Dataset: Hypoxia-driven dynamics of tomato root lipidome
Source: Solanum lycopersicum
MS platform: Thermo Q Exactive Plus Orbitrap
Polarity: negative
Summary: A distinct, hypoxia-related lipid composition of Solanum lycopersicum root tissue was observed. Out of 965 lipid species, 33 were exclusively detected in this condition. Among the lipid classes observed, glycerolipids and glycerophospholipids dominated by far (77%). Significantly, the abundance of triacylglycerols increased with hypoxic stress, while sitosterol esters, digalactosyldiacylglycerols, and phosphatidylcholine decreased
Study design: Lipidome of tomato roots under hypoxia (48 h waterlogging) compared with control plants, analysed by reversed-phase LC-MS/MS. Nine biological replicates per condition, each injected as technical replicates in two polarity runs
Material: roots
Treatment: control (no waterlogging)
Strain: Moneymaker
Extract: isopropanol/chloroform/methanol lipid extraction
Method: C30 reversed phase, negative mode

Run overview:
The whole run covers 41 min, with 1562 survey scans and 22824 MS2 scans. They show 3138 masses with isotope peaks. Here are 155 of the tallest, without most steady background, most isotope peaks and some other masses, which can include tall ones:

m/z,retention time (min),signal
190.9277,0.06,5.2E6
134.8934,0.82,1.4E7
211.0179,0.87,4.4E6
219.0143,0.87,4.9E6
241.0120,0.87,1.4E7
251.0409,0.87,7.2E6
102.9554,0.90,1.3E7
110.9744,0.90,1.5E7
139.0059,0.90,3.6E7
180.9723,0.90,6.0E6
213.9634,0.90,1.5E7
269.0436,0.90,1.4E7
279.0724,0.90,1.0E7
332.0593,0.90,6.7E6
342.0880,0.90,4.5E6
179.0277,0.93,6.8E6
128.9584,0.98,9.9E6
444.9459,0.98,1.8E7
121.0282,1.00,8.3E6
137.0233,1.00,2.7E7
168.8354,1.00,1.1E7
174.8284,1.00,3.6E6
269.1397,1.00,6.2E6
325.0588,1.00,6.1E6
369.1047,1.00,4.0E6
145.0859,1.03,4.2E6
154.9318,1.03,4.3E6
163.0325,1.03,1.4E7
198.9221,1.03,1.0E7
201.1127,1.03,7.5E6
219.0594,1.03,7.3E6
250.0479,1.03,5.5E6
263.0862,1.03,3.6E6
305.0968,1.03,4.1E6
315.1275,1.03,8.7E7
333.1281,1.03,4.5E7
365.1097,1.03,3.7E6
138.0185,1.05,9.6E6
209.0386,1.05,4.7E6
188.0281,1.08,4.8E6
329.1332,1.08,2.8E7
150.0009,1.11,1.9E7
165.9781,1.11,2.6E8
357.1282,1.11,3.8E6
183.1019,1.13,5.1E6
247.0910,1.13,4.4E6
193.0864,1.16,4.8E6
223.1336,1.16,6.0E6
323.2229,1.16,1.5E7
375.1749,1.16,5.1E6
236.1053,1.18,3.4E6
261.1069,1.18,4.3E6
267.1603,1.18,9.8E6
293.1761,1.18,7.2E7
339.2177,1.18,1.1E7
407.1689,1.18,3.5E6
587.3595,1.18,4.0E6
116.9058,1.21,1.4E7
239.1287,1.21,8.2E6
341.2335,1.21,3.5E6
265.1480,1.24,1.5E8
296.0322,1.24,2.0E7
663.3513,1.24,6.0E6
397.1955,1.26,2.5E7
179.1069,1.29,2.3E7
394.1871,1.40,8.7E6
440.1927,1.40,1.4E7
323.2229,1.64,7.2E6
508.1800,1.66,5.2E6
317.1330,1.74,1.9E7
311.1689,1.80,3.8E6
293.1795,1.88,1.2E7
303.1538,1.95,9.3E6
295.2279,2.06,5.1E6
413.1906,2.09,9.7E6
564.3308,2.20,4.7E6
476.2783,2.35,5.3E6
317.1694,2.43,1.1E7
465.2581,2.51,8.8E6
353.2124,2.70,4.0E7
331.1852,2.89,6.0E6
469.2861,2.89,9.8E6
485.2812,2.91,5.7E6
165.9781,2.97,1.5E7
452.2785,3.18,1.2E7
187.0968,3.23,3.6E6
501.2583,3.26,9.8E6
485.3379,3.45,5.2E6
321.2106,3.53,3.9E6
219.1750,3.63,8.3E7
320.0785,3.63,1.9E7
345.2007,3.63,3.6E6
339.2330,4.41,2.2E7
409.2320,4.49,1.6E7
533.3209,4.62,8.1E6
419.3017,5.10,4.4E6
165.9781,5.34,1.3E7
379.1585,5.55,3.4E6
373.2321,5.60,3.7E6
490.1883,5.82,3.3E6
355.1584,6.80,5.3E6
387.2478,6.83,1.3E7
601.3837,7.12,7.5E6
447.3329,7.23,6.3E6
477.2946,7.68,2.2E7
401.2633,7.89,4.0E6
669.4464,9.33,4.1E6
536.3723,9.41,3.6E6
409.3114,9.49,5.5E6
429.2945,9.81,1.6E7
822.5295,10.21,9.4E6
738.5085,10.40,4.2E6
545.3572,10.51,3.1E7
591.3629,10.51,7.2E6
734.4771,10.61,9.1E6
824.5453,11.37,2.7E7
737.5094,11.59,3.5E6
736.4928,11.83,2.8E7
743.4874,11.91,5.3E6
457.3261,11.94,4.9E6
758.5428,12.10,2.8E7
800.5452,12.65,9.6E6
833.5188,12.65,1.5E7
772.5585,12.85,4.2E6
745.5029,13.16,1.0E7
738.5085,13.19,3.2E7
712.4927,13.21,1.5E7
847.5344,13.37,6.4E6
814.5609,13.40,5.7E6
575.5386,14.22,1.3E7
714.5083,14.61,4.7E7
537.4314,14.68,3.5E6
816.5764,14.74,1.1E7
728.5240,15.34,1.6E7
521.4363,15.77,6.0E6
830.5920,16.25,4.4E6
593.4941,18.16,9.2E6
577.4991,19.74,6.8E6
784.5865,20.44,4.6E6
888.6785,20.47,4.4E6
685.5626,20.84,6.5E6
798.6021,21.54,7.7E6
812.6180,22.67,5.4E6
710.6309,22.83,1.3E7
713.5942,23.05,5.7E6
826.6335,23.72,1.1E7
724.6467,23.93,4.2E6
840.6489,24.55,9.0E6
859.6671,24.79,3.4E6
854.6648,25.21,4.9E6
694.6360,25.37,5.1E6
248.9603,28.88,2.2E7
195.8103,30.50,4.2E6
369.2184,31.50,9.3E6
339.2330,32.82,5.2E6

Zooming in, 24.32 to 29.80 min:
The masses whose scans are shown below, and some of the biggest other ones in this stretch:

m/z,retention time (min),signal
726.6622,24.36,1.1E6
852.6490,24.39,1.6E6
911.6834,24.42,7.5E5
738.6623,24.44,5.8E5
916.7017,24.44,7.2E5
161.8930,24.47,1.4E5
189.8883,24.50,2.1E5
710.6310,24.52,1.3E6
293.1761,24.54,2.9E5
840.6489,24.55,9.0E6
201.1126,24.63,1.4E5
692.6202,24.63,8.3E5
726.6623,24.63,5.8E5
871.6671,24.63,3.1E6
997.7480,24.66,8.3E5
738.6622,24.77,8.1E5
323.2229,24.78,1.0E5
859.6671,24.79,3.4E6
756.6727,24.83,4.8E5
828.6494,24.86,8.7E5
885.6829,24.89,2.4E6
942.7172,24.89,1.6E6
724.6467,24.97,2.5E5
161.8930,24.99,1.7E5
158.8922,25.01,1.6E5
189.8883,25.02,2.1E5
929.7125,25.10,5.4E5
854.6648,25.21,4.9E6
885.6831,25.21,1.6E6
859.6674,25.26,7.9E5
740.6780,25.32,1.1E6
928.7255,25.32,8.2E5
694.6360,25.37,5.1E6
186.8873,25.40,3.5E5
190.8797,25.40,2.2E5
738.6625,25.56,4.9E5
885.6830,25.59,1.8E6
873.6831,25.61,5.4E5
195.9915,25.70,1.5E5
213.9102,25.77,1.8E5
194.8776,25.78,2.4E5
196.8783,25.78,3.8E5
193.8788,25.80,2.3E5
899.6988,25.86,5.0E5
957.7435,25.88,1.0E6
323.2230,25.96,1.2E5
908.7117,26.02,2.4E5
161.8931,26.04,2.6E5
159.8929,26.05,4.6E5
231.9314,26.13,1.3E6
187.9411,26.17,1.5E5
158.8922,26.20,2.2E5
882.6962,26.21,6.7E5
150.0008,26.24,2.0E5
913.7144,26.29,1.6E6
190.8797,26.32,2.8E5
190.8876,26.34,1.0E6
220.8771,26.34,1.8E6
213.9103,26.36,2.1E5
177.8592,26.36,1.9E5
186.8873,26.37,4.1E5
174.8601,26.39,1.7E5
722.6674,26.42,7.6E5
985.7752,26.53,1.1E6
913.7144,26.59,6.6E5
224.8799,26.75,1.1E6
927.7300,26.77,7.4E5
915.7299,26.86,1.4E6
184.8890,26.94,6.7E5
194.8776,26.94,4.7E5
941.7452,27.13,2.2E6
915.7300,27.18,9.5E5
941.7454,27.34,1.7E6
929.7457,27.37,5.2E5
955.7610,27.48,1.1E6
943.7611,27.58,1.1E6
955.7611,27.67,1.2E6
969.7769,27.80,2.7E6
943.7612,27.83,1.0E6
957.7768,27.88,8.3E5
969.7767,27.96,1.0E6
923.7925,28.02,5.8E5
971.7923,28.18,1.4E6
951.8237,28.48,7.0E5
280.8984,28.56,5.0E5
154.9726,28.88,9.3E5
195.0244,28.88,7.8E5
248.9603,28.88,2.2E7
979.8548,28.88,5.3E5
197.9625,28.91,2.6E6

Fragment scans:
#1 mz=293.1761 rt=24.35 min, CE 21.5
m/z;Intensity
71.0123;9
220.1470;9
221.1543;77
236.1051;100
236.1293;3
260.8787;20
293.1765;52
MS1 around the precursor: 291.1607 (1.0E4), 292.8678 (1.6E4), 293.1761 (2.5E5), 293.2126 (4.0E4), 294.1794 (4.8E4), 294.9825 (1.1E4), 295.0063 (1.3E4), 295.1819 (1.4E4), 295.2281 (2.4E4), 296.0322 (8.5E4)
Likely formula C17H26O4 ([M-H]-, ion C17H25O4-). (p = 0.99).
Possible structures for C17H26O4 [M-H]- (probability):
- CC(C)(C)C1=CC(O)(CCC(=O)O)C=C(C(C)(C)C)C1=O, p=37%
- CCOC(=O)C1=CC(O)(C(C)(C)C)C(=O)C(C(C)(C)C)=C1, p=4%
- (3,5-ditert-butyl-4-hydroxyphenyl) 3-hydroxypropanoate, CC(C)(C)c1cc(OC(=O)CCO)cc(C(C)(C)C)c1O, p=4%
- not listed, p=55%

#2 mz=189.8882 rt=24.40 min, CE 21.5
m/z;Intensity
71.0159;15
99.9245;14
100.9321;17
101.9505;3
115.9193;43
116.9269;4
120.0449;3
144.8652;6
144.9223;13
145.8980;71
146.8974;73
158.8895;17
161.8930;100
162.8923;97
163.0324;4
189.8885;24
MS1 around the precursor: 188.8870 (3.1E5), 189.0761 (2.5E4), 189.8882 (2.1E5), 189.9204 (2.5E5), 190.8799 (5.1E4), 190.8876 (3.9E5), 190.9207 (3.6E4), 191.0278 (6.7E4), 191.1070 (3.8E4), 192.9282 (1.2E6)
Likely inorganic or metal-containing ion. (p = 0.80) The spectrum may be mixed.

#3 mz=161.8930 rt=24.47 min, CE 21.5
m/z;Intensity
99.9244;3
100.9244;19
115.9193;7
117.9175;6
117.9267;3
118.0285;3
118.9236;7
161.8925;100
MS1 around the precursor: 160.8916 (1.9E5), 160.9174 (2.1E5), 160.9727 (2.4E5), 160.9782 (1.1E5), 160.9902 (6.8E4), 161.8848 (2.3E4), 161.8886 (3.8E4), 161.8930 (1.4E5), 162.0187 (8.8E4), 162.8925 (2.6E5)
Likely inorganic or metal-containing ion. (p = 0.80) The spectrum may be mixed.

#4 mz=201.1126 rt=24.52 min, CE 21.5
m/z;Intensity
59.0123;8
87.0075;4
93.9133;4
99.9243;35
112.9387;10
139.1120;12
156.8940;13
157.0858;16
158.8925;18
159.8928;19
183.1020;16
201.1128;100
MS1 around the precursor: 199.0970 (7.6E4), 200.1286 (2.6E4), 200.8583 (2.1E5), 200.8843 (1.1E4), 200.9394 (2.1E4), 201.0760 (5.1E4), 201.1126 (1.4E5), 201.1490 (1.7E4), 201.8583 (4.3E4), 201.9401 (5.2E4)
Losses from the precursor: H2O to 183.1020. Best ion formula, uncertain: C10H17O4-. This scan alone may not settle the call. The spectrum may be mixed.

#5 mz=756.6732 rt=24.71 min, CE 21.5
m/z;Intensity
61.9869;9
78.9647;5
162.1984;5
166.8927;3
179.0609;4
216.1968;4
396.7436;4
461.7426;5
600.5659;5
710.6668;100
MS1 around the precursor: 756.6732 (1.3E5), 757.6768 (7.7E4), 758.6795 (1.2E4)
Losses from the precursor: CH2O2 to 710.6668. Ion formula C45H90NO7-; adduct and structure open. (p = 0.95) Class: Sphingolipids. This scan alone may not settle the call.

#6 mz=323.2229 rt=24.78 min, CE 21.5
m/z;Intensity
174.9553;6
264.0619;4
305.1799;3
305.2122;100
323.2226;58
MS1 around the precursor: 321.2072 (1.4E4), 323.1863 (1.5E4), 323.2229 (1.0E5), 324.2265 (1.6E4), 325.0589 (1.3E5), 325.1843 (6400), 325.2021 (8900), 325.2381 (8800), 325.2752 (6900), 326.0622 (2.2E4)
Losses from the precursor: H2O to 305.2122. Likely formula C19H32O4 ([M-H]-, ion C19H31O4-). (p = 0.85)

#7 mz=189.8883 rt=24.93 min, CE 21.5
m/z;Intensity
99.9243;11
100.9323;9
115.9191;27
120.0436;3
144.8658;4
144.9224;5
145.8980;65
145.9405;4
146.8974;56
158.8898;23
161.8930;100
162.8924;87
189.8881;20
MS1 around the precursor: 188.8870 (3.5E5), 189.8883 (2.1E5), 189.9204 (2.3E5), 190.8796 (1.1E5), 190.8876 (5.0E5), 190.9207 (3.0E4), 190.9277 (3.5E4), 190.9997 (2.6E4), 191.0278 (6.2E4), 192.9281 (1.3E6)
Likely inorganic or metal-containing ion. (p = 0.80) The spectrum may be mixed.

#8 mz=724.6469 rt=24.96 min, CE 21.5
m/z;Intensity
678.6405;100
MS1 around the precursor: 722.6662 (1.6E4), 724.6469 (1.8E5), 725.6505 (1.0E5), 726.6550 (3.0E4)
Losses from the precursor: CH2O2 to 678.6405. Ion formula C44H86NO6-; adduct and structure open. This scan alone may not settle the call. (p = 0.97)

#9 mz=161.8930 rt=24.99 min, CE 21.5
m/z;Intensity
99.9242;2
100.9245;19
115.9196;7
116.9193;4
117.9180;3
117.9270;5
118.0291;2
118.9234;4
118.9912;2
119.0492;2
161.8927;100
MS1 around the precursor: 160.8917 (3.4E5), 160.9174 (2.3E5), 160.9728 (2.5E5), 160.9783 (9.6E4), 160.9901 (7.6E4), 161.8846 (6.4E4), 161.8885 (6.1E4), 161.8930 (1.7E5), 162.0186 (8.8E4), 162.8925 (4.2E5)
Likely inorganic or metal-containing ion. (p = 0.80) The spectrum may be mixed.

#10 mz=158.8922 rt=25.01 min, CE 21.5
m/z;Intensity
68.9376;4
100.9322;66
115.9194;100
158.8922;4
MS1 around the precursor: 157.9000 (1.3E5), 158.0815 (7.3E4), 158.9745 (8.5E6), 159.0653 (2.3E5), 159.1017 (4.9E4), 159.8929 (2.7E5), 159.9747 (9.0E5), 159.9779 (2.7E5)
Likely inorganic or metal-containing ion. (p = 0.80) The spectrum may be mixed.

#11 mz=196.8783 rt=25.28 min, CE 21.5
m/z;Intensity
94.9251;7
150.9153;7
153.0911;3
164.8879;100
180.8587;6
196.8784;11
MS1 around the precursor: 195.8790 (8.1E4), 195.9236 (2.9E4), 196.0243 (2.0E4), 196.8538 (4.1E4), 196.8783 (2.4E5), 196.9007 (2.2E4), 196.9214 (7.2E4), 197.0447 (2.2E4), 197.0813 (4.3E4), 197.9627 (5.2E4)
Likely inorganic or metal-containing ion. (p = 0.80) The spectrum may be mixed.

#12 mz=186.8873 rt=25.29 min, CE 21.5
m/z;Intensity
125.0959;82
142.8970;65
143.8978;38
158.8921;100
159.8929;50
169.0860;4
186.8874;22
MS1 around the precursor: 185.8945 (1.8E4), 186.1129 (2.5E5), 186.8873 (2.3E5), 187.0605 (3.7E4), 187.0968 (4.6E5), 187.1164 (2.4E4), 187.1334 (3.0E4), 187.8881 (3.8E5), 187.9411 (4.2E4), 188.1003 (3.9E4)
Likely inorganic or metal-containing ion. (p = 0.80) The spectrum may be mixed.

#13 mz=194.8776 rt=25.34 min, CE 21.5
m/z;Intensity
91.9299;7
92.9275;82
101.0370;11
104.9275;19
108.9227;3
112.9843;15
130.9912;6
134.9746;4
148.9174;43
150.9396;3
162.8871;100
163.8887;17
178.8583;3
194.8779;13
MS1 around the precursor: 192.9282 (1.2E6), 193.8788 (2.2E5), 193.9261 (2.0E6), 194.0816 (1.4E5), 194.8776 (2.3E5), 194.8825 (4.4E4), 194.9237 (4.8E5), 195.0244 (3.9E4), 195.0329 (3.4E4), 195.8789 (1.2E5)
Likely inorganic or metal-containing ion. (p = 0.80) The spectrum may be mixed.

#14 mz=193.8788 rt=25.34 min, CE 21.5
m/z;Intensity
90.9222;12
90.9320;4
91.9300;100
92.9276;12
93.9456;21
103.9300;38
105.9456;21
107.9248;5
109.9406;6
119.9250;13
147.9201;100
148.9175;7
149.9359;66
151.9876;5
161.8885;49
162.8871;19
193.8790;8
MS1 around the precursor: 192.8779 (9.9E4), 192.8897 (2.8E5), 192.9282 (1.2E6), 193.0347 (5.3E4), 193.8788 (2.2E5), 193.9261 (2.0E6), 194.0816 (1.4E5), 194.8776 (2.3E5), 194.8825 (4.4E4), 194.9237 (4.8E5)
Likely inorganic or metal-containing ion. (p = 0.80) The spectrum may be mixed.

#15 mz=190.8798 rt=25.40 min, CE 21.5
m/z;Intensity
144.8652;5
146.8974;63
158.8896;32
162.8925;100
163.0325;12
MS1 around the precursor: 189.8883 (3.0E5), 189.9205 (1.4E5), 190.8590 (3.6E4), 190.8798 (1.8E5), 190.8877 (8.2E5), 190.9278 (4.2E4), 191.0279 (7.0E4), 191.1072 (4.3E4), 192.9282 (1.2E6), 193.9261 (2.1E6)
Likely inorganic or metal-containing ion. (p = 0.80) The spectrum may be mixed.

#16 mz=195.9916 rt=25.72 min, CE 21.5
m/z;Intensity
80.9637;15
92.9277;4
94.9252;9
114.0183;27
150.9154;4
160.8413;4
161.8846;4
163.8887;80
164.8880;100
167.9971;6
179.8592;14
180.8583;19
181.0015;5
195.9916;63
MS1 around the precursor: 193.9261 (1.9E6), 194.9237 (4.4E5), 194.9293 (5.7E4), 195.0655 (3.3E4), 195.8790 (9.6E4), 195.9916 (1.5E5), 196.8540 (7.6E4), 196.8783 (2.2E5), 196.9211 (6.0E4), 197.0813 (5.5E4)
Likely inorganic or metal-containing ion. (p = 0.80) The spectrum may be mixed.

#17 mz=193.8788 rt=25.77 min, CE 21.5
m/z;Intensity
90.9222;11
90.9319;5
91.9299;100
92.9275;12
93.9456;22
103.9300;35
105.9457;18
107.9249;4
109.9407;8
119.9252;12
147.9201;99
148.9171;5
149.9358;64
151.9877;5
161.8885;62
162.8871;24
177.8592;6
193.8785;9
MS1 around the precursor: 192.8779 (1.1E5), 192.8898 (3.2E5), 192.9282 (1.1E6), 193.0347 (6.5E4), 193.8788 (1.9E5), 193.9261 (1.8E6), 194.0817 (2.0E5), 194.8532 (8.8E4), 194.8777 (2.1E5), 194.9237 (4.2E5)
Likely inorganic or metal-containing ion. (p = 0.80) The spectrum may be mixed.

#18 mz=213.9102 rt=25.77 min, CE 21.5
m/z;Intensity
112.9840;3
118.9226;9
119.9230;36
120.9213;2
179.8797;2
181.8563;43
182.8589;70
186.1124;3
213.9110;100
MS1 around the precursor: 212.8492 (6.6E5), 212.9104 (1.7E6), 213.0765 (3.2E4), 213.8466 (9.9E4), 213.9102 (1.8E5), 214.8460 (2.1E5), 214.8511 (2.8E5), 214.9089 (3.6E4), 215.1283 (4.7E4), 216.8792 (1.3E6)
Likely inorganic or metal-containing ion. (p = 0.80)

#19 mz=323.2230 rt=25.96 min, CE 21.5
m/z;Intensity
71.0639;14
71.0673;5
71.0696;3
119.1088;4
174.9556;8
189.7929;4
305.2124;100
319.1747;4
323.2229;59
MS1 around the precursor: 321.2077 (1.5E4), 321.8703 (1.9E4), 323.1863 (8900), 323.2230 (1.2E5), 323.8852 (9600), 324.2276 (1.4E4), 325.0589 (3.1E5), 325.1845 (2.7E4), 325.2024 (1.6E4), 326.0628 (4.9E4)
Losses from the precursor: H2O to 305.2124. Tentative formulas, best first: C19H31O4-, score 0.94. If right, neutral C19H32O4, [M-H]-.

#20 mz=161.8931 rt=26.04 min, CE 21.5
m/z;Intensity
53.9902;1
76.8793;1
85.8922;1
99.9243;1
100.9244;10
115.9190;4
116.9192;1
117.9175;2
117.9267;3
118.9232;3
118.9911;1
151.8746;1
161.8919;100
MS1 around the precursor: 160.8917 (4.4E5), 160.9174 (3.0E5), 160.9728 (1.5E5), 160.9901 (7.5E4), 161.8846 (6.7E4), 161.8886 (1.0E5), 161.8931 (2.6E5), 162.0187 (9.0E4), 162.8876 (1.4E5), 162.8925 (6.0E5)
Likely inorganic or metal-containing ion. (p = 0.80) The spectrum may be mixed.

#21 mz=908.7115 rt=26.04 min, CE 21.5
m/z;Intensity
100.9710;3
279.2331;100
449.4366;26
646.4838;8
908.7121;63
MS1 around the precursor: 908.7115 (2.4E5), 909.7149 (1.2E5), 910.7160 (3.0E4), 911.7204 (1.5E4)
Best ion formula, uncertain: C53H99NO8P-. (p = 0.68)

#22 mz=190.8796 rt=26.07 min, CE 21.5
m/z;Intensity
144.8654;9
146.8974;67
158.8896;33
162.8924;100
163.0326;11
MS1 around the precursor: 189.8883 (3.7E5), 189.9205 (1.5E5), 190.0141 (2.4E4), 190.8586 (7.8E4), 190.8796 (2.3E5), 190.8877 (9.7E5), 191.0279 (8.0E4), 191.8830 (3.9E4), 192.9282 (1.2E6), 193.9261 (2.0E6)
Likely inorganic or metal-containing ion. (p = 0.80) The spectrum may be mixed.

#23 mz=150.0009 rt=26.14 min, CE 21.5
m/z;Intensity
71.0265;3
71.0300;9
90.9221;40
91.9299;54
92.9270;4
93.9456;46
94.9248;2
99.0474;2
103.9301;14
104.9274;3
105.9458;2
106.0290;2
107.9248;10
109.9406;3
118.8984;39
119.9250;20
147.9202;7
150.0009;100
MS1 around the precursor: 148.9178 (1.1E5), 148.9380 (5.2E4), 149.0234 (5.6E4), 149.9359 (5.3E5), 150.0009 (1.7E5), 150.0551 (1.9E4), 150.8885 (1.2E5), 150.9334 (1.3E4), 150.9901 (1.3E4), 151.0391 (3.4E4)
Likely inorganic or metal-containing ion. (p = 0.80) The spectrum may be mixed.

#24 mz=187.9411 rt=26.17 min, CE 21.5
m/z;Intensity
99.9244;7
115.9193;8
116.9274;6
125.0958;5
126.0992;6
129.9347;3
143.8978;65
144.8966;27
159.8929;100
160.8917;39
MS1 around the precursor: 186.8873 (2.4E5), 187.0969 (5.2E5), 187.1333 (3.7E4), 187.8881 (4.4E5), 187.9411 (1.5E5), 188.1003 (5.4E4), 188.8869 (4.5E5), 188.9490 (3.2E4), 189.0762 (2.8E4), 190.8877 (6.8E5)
Likely inorganic or metal-containing ion. (p = 0.80) The spectrum may be mixed.

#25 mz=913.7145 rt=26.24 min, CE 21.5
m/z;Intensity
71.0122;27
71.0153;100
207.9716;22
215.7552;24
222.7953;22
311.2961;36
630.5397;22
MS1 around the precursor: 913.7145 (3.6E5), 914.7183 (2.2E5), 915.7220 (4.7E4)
Best ion formula, uncertain: C56H97O9-. This scan alone may not settle the call.

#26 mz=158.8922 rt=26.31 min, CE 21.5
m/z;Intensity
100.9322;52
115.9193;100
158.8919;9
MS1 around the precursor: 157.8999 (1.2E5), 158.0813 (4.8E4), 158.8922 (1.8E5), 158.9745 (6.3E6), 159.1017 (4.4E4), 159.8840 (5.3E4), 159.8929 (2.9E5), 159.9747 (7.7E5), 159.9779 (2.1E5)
Likely inorganic or metal-containing ion. (p = 0.80) The spectrum may be mixed.

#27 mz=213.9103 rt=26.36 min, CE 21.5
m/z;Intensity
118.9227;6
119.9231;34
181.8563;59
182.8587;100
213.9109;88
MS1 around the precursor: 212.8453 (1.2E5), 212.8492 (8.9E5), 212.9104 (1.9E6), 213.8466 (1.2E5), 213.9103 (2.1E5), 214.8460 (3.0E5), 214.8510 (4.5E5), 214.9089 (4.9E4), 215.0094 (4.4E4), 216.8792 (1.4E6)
Likely inorganic or metal-containing ion. (p = 0.80)

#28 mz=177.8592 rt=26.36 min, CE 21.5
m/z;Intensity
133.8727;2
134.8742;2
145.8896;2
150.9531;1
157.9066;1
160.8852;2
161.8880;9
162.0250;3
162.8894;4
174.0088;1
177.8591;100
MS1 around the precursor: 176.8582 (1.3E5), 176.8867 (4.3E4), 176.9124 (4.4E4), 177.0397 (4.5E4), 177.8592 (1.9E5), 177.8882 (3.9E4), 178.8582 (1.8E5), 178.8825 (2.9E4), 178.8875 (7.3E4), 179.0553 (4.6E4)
Likely inorganic or metal-containing ion. (p = 0.80)

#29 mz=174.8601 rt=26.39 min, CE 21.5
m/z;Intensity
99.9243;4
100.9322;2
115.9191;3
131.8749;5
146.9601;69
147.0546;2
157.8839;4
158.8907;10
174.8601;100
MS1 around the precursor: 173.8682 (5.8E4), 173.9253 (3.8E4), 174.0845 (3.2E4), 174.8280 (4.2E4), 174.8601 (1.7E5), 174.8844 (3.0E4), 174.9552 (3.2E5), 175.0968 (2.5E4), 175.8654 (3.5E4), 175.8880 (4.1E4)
Likely inorganic or metal-containing ion. (p = 0.80) The spectrum may be mixed.

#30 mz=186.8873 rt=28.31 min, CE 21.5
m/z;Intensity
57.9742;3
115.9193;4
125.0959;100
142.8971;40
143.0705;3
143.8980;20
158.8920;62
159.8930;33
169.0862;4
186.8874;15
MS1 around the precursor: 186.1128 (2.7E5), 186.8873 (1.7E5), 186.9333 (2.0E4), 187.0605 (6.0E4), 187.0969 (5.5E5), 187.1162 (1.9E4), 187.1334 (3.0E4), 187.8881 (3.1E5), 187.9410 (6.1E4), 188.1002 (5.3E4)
Likely inorganic or metal-containing ion. (p = 0.80) The spectrum may be mixed.

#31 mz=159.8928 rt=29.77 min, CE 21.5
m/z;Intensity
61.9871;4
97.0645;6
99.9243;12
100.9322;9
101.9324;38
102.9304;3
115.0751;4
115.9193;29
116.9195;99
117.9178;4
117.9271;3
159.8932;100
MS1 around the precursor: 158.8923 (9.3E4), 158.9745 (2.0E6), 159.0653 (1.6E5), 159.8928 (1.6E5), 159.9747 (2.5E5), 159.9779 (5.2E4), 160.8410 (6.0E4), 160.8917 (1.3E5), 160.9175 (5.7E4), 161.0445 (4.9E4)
Likely inorganic or metal-containing ion. (p = 0.80) The spectrum may be mixed.

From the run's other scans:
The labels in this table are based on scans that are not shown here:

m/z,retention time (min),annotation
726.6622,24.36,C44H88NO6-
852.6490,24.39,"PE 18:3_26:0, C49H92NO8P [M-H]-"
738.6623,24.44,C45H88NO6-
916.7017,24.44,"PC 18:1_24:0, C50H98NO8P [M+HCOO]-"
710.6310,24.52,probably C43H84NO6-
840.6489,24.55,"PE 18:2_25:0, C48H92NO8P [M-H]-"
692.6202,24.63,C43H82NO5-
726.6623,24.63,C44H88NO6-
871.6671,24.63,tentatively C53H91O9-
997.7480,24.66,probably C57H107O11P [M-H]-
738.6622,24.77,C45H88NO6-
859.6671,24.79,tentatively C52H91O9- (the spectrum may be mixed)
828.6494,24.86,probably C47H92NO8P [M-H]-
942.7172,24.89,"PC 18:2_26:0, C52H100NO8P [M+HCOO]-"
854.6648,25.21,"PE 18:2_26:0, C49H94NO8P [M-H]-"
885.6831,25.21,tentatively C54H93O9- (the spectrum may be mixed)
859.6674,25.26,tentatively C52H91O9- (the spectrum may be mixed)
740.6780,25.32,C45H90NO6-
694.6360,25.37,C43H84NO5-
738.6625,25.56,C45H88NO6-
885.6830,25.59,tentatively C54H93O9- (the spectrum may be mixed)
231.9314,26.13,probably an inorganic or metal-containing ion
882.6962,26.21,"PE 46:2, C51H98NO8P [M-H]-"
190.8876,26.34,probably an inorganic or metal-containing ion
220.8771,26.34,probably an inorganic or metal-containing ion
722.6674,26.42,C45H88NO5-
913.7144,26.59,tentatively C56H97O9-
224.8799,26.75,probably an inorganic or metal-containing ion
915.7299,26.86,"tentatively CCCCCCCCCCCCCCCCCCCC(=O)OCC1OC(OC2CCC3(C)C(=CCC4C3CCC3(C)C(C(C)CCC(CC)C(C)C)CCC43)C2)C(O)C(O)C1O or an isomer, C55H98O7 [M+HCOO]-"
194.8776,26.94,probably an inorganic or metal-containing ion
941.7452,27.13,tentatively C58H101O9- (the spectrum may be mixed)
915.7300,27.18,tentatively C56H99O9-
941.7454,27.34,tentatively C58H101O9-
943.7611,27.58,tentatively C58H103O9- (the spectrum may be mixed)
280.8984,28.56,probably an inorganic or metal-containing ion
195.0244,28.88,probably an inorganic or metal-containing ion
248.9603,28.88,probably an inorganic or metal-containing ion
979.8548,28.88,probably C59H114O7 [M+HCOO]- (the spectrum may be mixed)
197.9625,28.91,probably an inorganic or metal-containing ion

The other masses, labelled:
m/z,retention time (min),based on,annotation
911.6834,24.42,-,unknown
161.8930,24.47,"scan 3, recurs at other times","probably an inorganic or metal-containing ion (perhaps background, or a peak's tail)"
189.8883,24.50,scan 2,probably an inorganic or metal-containing ion
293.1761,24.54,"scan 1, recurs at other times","probably C17H26O4 [M-H]- (perhaps background, or a peak's tail)"
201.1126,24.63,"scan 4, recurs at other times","tentatively C10H17O4- (the spectrum may be mixed) (perhaps background, or a peak's tail)"
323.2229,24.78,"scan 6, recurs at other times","probably C19H32O4 [M-H]- (perhaps background, or a peak's tail)"
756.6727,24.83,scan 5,probably C45H90NO7-
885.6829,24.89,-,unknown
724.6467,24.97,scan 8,probably C44H86NO6-
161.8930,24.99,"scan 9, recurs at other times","probably an inorganic or metal-containing ion (perhaps background, or a peak's tail)"
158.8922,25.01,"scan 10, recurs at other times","probably an inorganic or metal-containing ion (perhaps background, or a peak's tail)"
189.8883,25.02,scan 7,probably an inorganic or metal-containing ion
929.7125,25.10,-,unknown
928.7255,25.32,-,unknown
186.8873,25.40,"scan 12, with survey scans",probably an isotope peak of 184.8890
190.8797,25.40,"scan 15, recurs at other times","probably an inorganic or metal-containing ion (perhaps background, or a peak's tail)"
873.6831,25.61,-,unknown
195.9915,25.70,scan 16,probably an inorganic or metal-containing ion
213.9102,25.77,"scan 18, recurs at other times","probably an inorganic or metal-containing ion (perhaps background, or a peak's tail)"
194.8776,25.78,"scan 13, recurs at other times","probably an inorganic or metal-containing ion (perhaps background, or a peak's tail)"
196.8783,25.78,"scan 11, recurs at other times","probably an inorganic or metal-containing ion (perhaps background, or a peak's tail)"
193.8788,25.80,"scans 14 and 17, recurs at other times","probably an inorganic or metal-containing ion (perhaps background, or a peak's tail)"
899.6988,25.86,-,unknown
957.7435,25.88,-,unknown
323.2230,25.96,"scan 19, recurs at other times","unknown (perhaps background, or a peak's tail)"
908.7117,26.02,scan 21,tentatively C53H99NO8P-
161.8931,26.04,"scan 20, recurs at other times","probably an inorganic or metal-containing ion (perhaps background, or a peak's tail)"
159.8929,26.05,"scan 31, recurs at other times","probably an inorganic or metal-containing ion (perhaps background, or a peak's tail)"
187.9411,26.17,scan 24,probably an inorganic or metal-containing ion
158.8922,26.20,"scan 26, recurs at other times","probably an inorganic or metal-containing ion (perhaps background, or a peak's tail)"
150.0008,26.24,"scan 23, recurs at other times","probably an inorganic or metal-containing ion (perhaps background, or a peak's tail)"
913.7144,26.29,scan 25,tentatively C56H97O9-
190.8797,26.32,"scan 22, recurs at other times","probably an inorganic or metal-containing ion (perhaps background, or a peak's tail)"
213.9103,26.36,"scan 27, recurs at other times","probably an inorganic or metal-containing ion (perhaps background, or a peak's tail)"
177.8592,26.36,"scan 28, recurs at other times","probably an inorganic or metal-containing ion (perhaps background, or a peak's tail)"
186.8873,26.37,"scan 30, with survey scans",probably an isotope peak of 184.8890
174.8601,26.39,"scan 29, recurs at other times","probably an inorganic or metal-containing ion (perhaps background, or a peak's tail)"
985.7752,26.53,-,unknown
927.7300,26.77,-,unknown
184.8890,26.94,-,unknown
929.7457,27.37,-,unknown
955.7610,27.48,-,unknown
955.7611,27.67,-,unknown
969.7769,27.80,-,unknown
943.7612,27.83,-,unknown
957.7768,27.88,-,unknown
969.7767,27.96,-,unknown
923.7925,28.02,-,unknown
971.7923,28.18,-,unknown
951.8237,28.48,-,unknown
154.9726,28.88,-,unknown